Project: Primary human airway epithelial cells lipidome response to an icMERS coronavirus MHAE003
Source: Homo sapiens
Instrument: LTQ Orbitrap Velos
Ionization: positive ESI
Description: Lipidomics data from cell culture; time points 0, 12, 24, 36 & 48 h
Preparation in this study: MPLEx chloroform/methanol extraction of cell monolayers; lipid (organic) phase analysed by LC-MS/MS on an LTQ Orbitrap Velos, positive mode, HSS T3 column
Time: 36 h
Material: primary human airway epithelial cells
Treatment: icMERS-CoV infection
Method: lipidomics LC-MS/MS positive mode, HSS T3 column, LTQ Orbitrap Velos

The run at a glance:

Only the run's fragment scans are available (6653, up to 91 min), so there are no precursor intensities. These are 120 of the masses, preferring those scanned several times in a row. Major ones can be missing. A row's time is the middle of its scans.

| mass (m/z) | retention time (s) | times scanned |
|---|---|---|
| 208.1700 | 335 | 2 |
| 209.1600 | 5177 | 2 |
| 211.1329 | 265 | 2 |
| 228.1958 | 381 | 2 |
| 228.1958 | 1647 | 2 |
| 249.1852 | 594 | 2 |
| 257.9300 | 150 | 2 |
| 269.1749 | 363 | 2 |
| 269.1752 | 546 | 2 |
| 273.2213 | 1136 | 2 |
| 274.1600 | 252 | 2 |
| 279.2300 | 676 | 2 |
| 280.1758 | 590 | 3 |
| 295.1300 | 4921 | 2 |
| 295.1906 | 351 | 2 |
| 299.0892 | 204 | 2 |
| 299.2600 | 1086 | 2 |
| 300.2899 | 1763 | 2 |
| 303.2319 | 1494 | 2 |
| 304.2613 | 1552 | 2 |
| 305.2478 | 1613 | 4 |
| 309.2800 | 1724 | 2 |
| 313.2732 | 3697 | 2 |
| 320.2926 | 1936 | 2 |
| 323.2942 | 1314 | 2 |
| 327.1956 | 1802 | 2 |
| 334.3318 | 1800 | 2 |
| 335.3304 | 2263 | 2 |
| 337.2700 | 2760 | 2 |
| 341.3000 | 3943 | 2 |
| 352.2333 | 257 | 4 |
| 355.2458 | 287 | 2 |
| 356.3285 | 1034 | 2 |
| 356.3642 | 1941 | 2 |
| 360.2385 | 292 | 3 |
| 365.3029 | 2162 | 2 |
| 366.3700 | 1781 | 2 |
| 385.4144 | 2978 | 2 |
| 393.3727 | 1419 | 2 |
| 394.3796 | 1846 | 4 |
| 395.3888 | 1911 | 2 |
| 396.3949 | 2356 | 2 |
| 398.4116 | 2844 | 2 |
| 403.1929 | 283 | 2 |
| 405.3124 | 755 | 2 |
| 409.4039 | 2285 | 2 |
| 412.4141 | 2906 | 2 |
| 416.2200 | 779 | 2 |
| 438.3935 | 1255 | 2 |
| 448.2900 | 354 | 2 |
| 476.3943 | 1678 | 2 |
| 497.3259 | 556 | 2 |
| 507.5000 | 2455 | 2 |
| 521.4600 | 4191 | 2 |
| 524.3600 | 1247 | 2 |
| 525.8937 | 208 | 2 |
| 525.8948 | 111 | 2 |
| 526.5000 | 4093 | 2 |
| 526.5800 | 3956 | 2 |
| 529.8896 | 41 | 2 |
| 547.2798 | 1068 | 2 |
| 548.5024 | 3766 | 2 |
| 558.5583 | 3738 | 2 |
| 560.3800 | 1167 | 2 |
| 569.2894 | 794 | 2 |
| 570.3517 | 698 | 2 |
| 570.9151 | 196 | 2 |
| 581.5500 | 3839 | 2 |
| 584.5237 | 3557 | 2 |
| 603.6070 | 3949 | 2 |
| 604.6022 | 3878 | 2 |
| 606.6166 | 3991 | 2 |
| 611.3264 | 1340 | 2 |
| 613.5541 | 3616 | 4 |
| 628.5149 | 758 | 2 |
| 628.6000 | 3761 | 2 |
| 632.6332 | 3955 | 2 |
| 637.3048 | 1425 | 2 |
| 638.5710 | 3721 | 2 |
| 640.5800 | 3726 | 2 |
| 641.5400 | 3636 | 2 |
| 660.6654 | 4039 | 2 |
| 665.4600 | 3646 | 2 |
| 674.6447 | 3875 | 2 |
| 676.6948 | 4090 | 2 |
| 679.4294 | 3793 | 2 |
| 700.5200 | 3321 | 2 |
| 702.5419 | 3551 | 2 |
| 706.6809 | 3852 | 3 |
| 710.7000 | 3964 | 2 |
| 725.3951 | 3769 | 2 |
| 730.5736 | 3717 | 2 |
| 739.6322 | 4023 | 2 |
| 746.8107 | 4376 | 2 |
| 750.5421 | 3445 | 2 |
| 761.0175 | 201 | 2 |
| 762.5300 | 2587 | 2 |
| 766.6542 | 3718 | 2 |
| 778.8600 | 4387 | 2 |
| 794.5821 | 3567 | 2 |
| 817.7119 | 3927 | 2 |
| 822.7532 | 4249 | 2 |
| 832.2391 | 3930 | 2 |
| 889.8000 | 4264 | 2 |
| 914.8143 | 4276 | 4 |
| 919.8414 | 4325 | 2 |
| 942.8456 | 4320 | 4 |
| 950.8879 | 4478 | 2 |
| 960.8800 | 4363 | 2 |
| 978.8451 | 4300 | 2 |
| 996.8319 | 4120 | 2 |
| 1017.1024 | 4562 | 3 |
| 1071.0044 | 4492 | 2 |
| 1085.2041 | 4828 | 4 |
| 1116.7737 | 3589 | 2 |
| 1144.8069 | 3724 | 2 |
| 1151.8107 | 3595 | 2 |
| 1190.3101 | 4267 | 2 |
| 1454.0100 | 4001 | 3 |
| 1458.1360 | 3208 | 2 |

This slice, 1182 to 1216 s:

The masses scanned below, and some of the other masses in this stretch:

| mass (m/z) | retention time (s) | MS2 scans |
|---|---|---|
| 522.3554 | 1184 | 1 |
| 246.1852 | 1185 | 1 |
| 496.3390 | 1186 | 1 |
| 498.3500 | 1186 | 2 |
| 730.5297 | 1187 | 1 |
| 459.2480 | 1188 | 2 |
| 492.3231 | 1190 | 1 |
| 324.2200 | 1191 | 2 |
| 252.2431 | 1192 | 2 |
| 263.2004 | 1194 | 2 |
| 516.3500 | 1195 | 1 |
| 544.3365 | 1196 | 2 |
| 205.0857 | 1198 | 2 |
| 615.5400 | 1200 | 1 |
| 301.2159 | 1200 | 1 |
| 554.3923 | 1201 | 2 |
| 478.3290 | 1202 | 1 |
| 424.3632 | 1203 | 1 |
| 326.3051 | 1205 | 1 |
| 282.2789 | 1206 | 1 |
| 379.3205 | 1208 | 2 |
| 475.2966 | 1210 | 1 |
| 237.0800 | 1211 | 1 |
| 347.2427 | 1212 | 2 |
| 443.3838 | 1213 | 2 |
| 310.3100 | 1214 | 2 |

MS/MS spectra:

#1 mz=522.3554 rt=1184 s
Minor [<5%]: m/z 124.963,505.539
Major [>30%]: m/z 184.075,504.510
Best ion formula, uncertain: C26H53NO7P+. Much of the strong signal is not assigned to this ion.

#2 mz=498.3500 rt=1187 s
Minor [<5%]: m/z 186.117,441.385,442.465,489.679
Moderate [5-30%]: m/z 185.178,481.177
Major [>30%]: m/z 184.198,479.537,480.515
Best ion formula, uncertain: C24H51NO7P+. What was isolated is the M+2 isotope of that ion.

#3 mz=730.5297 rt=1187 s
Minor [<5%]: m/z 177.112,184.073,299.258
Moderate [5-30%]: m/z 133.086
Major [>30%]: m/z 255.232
Likely CCCCCCCCCCCCCC(=O)OCCOCCOCCOCCOCCOCCOCCOCCOCCOCCOCCO or a close isomer (C36H72O13, [M+NH4]+). Likely class: Fatty Acyls.
Assigned peaks: m/z 133.086 C6H13O3+; m/z 255.232 C16H31O2+

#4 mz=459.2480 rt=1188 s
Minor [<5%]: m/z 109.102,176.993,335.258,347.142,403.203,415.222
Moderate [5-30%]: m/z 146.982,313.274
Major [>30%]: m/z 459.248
[M+Na]+ of C21H41O7P; a weak lead is C=COP(=O)(O)OCC(O)COC(=O)CCCCCCCCCCCCCCC or something close to it. Likely class: Glycerophospholipids.
Possible structures for C21H41O7P [M+Na]+ (probability): C=COP(=O)(O)OCC(O)COC(=O)CCCCCCCCCCCCCCC (0.25); CCCCCCCCCCCCCCCC(=O)OCC(O)COP1(=O)OCCO1 (in silico) (0.10); other (0.65)
Assigned peaks: m/z 146.982 C2H5NaO4P+; m/z 313.274 C19H37O3+; m/z 459.248 precursor

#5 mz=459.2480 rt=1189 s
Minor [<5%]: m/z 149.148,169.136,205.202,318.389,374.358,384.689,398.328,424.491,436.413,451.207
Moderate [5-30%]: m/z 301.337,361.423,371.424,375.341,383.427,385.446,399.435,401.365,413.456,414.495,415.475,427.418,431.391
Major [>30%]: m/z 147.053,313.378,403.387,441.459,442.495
Best ion formula, uncertain: C21H41NaO7P+. A better scan would help confirm this.

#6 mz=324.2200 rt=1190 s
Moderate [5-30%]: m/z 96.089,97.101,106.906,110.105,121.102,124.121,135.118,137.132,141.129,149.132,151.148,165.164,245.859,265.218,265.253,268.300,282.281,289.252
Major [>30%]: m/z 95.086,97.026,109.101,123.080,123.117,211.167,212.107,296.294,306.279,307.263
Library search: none. No confident formula. Small ions: 165.164 C12H21+, 151.148 C11H19+, 149.132 C11H17+, 137.132 C10H17+, 135.118 C10H15+, 123.117 C9H15+, 121.102 C9H13+, 109.101 C8H13+, 97.101 C7H13+, 95.086 C7H11+.

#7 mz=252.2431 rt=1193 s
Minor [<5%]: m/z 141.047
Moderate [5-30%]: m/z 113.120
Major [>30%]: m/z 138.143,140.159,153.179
Composition C15H30N3+; not identified further. A better scan would help confirm this. Much of the strong signal is not assigned to this ion.

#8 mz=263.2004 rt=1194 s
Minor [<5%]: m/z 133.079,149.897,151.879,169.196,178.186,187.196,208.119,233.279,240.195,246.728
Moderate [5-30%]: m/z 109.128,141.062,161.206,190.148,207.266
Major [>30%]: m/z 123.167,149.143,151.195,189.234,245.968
Composition C17H27O2+; not identified further. A better scan would help confirm this. Much of the strong signal is not assigned to this ion.

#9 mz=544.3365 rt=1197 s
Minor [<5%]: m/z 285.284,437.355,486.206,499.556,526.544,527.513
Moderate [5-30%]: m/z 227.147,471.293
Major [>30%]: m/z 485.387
Best ion formula, uncertain: C26H52NNaO7P+. Much of the strong signal is not assigned to this ion.

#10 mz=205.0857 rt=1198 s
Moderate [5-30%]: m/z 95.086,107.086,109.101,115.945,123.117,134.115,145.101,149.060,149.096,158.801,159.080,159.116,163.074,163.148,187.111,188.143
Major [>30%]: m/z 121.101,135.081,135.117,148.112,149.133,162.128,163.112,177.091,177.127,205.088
Composition C12H13O3+; not identified further.

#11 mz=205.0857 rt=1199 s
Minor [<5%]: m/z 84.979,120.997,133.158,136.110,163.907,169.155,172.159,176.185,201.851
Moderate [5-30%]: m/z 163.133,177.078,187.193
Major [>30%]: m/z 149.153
Composition C12H13O3+; not identified further. A better scan would help confirm this. Much of the strong signal is not assigned to this ion.

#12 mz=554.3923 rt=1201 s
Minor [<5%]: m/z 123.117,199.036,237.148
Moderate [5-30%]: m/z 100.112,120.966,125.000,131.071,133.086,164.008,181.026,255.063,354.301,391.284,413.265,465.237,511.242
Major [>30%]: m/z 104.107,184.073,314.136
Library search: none. No confident formula. Small ions: 104.107 C5H14NO+, 100.112 C6H14N+. Commonly read as 104.107 (choline), though other structures fit.

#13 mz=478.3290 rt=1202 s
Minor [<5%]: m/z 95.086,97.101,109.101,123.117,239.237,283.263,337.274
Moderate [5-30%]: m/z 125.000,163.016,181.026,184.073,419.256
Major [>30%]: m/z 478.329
Probably LPC O-16:2, C24H48NO6P, as [M+H]+.
Assigned peaks: m/z 95.086 C7H11+; m/z 109.101 C8H13+; m/z 125.000 C2H6O4P+; m/z 163.016 C5H8O4P+; m/z 181.026 C5H10O5P+; m/z 184.073 C5H15NO4P+; m/z 239.237 C16H31O+; m/z 283.263 C18H35O2+; m/z 419.256 C21H40O6P+ loss of C3H9N; m/z 478.329 precursor

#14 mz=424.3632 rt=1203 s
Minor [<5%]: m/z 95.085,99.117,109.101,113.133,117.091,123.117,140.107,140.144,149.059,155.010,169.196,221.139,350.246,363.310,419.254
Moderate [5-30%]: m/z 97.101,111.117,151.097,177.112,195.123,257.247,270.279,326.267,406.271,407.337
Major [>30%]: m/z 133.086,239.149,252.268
Likely Laureth-5, CCCCCCCCCCCCOCCOCCOCCOCCOCCO or a close isomer (C22H46O6, [M+NH4]+). Likely class: Organooxygen compounds.
Assigned peaks: m/z 97.101 C7H13+; m/z 111.117 C8H15+; m/z 151.097 C6H15O4+; m/z 195.123 C8H19O5+; m/z 239.149 C10H23O6+; m/z 326.267 C19H36NO3+; m/z 407.337 C22H47O6+ loss of NH3

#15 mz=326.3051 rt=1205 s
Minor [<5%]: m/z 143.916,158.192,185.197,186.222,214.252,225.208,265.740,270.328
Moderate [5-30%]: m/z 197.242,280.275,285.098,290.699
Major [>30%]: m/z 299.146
Composition C20H40NO2+; not identified further. Much of the strong signal is not assigned to this ion.

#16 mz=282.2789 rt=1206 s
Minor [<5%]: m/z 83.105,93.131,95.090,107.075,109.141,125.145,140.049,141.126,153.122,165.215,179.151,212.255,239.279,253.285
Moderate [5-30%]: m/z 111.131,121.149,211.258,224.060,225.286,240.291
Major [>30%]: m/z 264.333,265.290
Best ion formula, uncertain: C18H36NO+. Much of the strong signal is not assigned to this ion.

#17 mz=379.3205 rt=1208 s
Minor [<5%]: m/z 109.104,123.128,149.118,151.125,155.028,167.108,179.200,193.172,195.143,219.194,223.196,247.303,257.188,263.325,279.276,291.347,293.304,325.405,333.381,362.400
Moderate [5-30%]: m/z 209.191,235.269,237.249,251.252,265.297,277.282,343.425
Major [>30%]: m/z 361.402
Best ion formula, uncertain: C24H43O3+. A better scan would help confirm this. Much of the strong signal is not assigned to this ion.

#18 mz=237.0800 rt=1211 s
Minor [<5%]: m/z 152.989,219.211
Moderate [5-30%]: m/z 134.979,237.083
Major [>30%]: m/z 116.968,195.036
Reads as inorganic or metal-containing ion.

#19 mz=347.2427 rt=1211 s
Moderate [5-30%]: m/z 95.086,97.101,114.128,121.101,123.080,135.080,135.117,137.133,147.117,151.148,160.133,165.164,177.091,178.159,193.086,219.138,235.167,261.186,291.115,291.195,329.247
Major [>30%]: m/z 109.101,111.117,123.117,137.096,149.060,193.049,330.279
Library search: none. No confident formula. Small ions: 165.164 C12H21+, 151.148 C11H19+, 147.117 C11H15+, 137.133 C10H17+, 135.117 C10H15+, 123.117 C9H15+, 121.101 C9H13+, 114.128 C7H16N+, 111.117 C8H15+, 109.101 C8H13+, 97.101 C7H13+, 95.086 C7H11+.

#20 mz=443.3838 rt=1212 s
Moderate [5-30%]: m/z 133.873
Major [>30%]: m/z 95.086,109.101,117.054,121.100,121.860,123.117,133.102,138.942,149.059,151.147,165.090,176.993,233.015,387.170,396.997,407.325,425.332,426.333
Best ion formula, uncertain: C25H51N2O4+. Another ion of the same compound would help confirm this.

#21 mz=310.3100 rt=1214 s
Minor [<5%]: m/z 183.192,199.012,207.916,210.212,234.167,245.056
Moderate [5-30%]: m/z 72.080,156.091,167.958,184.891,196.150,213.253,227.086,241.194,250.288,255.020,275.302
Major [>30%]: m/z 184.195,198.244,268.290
Best ion formula, uncertain: C20H40NO+. Much of the strong signal is not assigned to this ion.

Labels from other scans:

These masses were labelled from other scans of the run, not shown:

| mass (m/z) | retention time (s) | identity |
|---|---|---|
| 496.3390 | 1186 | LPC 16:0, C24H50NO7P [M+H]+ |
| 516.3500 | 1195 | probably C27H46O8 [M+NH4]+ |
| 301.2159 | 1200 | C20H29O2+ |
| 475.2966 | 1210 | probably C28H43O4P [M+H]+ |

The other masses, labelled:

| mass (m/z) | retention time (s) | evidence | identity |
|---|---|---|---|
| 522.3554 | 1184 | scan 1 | tentatively C26H53NO7P+ (the spectrum may be mixed) |
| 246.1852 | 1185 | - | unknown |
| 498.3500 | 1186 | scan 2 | perhaps an isotope peak of C24H51NO7P+ |
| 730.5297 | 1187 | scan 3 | likely CCCCCCCCCCCCCC(=O)OCCOCCOCCOCCOCCOCCOCCOCCOCCOCCOCCO or an isomer, C36H72O13 [M+NH4]+, usually a lab contaminant |
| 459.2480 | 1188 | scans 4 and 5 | tentatively C=COP(=O)(O)OCC(O)COC(=O)CCCCCCCCCCCCCCC or an isomer, C21H41O7P [M+Na]+ |
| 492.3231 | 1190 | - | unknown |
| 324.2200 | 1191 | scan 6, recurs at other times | unknown (perhaps background, or a peak's tail) |
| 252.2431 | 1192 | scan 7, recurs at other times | probably C15H30N3+ (the spectrum may be mixed) (perhaps background, or a peak's tail) |
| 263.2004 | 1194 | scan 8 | probably C17H27O2+ (the spectrum may be mixed) |
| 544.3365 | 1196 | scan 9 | tentatively C26H52NNaO7P+ (the spectrum may be mixed) |
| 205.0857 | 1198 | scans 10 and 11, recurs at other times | probably C12H13O3+ (perhaps background, or a peak's tail) |
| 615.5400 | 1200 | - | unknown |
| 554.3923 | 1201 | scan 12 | unknown |
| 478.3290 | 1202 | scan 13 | likely LPC O-16:2, C24H48NO6P [M+H]+ |
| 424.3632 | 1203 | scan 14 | likely Laureth-5 or an isomer, C22H46O6 [M+NH4]+, usually a lab contaminant |
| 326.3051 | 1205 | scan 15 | probably C20H40NO2+ (the spectrum may be mixed) |
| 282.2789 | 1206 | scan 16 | tentatively C18H36NO+ (the spectrum may be mixed) |
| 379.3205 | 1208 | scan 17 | tentatively C24H43O3+ (the spectrum may be mixed) |
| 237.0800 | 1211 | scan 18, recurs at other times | probably an inorganic or metal-containing ion (perhaps background, or a peak's tail) |
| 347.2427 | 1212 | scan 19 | unknown |
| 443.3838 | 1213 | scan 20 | tentatively C25H51N2O4+ |
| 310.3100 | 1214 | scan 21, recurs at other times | tentatively C20H40NO+ (the spectrum may be mixed) (perhaps background, or a peak's tail) |